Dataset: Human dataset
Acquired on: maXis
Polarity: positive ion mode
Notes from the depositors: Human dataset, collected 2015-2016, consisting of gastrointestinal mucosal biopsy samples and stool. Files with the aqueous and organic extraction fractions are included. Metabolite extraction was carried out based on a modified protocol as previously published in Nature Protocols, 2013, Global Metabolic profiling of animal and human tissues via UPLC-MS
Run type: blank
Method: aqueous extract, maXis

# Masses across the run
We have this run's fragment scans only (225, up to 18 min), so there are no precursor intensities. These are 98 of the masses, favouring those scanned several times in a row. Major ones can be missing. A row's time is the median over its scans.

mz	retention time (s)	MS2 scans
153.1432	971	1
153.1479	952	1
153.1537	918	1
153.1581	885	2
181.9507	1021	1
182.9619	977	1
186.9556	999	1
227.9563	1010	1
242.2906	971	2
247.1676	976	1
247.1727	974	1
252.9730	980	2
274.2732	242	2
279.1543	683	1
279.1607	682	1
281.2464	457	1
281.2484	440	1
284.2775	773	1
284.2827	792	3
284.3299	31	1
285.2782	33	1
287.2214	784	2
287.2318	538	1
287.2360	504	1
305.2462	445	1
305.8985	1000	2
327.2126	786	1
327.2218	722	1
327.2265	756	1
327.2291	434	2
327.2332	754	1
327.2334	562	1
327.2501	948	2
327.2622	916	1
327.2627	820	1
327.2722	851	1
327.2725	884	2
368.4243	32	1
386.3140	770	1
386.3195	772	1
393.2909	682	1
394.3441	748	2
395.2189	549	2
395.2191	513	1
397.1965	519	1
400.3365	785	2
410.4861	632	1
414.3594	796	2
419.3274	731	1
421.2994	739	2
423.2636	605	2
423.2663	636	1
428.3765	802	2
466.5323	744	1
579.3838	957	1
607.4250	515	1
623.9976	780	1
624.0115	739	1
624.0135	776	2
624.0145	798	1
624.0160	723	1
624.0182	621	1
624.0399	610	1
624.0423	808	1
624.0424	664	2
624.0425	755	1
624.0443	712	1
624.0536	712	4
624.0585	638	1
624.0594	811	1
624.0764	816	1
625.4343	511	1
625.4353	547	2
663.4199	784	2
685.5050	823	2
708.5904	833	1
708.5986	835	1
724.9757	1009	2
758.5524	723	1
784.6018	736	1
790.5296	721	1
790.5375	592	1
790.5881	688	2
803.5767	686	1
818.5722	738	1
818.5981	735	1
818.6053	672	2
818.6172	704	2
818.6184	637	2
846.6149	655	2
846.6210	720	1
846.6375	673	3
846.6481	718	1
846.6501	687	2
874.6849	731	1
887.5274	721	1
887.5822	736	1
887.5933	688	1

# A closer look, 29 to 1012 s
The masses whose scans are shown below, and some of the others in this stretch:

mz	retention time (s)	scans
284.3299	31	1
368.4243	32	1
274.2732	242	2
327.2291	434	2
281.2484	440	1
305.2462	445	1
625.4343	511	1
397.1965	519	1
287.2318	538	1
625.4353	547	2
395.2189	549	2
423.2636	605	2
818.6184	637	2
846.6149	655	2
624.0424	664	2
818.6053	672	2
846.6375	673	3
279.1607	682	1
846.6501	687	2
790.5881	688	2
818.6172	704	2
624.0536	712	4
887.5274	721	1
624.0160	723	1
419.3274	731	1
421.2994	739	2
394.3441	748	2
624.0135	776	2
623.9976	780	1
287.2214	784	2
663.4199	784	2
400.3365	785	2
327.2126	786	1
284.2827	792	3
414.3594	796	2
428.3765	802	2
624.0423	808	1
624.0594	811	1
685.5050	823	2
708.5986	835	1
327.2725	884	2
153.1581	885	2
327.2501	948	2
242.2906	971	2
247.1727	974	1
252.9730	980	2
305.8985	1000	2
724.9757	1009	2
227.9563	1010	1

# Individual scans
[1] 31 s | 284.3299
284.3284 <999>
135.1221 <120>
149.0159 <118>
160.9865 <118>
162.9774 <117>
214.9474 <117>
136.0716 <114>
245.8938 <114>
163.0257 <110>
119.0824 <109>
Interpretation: Best ion formula, uncertain: C19H42N+. Much of the strong signal is not assigned to this ion.

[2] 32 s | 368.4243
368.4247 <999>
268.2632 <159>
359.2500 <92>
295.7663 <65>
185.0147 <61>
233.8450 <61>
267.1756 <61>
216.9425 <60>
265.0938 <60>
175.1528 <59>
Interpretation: Best ion formula, uncertain: C25H54N+.

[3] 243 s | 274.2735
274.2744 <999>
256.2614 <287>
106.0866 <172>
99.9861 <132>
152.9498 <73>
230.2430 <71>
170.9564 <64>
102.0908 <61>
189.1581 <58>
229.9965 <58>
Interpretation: The ion is C16H36NO2+.

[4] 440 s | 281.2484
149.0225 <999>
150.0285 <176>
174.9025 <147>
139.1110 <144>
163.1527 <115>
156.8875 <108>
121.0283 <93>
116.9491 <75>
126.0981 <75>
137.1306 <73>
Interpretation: Best ion formula, uncertain: C18H33O2+. This scan alone may not settle the call. Much of the strong signal is not assigned to this ion.

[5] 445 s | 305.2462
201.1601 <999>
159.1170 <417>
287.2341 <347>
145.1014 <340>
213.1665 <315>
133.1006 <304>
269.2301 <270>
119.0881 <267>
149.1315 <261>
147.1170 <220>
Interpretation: The ion is C20H33O2+. Much of the strong signal is not assigned to this ion.

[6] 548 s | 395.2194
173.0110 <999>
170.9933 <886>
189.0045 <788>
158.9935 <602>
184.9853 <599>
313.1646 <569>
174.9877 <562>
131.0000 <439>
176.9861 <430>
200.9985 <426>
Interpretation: Reads as metal adduct ion. This scan alone may not settle the call. Estimated probability 0.61.

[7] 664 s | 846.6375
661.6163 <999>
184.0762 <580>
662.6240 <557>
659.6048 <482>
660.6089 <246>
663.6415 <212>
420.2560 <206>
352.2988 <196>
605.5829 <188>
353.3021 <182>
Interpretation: No annotation.

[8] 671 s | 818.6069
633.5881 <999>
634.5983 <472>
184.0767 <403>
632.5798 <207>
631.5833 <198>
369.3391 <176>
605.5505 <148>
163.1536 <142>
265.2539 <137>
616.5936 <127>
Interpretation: The ion is C48H85NO7P+. Estimated probability 0.93. Likely class: Glycerophospholipids. This scan alone may not settle the call.
Assigned peaks:
184.0767 C12H10NO+
265.2539 C18H33O+
605.5505 C39H73O4+

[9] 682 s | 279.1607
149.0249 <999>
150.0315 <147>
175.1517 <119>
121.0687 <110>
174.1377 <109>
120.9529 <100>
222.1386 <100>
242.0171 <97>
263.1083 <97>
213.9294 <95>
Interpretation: Ranked ion formulas (unconfirmed): C13H27O4S+ 0.09.

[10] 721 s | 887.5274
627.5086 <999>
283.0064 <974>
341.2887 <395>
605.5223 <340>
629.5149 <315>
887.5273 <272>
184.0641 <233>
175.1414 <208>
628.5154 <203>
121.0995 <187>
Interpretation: Unknown.

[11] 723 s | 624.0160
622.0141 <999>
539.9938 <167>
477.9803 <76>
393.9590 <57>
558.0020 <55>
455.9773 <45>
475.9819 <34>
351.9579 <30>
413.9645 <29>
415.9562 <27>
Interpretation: Reads as inorganic or metal-containing ion. Estimated probability 0.80.

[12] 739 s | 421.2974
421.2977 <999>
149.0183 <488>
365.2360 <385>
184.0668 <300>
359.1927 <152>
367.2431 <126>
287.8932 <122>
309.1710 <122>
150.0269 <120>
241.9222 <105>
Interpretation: Neutral losses: C4H8 to 365.2360.

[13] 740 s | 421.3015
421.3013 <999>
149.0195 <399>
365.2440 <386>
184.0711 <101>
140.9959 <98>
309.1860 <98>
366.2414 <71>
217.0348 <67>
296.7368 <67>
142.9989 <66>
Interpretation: Not annotated.

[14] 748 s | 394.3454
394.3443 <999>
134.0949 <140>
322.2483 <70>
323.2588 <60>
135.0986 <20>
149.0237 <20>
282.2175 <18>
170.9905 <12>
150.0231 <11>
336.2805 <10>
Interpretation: Tentatively DODPA, CC(C)(C)CC(C)(C)c1ccc(Nc2ccc(C(C)(C)CC(C)(C)C)cc2)cc1 (C28H43N, [M+H]+). Estimated probability 0.52. Likely class: Benzene and substituted derivatives.
Assigned peaks:
134.0949 C9H12N+
394.3443 C28H44N+ precursor
Possible structures for C28H43N [M+H]+ (probability):
DODPA, CC(C)(C)CC(C)(C)c1ccc(Nc2ccc(C(C)(C)CC(C)(C)C)cc2)cc1 (0.52)
CCC(C)CC(C)(C)c1ccc(Nc2ccc(C(C)(C)CC(C)(C)C)cc2)cc1 (0.06)
none of these (0.42)

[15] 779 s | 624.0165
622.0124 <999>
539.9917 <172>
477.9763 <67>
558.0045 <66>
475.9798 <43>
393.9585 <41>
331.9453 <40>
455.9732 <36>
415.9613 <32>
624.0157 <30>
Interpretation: Reads as inorganic or metal-containing ion. Estimated probability 0.80.

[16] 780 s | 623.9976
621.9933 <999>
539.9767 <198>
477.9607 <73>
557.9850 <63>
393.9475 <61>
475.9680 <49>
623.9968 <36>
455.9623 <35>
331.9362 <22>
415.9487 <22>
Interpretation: Reads as inorganic or metal-containing ion. Estimated probability 0.80.

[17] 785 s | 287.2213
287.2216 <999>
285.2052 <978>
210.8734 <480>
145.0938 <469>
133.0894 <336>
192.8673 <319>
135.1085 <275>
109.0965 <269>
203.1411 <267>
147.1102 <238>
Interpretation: Not annotated.

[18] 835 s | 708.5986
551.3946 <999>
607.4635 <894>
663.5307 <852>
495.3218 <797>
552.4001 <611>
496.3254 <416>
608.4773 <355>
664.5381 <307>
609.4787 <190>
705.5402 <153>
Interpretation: Unknown.

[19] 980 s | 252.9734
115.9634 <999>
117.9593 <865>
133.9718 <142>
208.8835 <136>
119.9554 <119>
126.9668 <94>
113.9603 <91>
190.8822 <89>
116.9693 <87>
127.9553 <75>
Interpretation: Reads as inorganic or metal-containing ion. Estimated probability 0.80.

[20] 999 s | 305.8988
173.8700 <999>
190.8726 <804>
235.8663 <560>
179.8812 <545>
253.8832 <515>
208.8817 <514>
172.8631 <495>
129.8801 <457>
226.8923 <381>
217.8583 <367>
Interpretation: Reads as inorganic or metal-containing ion. Estimated probability 0.80.

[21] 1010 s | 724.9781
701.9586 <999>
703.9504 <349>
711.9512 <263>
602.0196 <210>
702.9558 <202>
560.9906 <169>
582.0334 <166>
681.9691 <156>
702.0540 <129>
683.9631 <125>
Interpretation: Neutral losses: HNCO to 681.9691.

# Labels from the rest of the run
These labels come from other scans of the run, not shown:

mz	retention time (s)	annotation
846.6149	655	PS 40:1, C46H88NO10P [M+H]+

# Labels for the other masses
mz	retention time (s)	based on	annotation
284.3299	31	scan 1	tentatively C19H42N+ (the spectrum may be mixed)
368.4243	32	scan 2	tentatively C25H54N+
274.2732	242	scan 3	probably C16H36NO2+
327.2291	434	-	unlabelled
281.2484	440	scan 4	tentatively C18H33O2+ (the spectrum may be mixed)
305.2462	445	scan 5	probably C20H33O2+ (the spectrum may be mixed)
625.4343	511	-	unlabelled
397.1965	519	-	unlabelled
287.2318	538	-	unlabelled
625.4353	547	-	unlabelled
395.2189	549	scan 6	probably a metal adduct ion
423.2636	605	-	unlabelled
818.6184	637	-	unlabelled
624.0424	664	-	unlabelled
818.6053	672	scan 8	probably C48H85NO7P+
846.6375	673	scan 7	unlabelled
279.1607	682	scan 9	unlabelled
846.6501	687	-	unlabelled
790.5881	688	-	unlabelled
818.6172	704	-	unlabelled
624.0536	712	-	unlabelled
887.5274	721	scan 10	unlabelled
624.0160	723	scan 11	probably an inorganic or metal-containing ion
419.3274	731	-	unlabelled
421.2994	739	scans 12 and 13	unlabelled
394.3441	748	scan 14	tentatively DODPA, C28H43N [M+H]+, usually a lab contaminant
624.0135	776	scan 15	probably an inorganic or metal-containing ion
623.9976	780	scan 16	probably an inorganic or metal-containing ion
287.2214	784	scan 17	unlabelled
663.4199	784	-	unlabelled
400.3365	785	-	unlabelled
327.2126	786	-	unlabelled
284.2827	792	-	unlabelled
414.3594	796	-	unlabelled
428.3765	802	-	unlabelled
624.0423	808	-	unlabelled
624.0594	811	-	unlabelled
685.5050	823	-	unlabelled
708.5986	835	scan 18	unlabelled
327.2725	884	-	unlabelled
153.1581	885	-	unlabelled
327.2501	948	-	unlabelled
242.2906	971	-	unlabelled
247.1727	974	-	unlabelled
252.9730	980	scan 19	probably an inorganic or metal-containing ion
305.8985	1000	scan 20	probably an inorganic or metal-containing ion
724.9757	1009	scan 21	unlabelled
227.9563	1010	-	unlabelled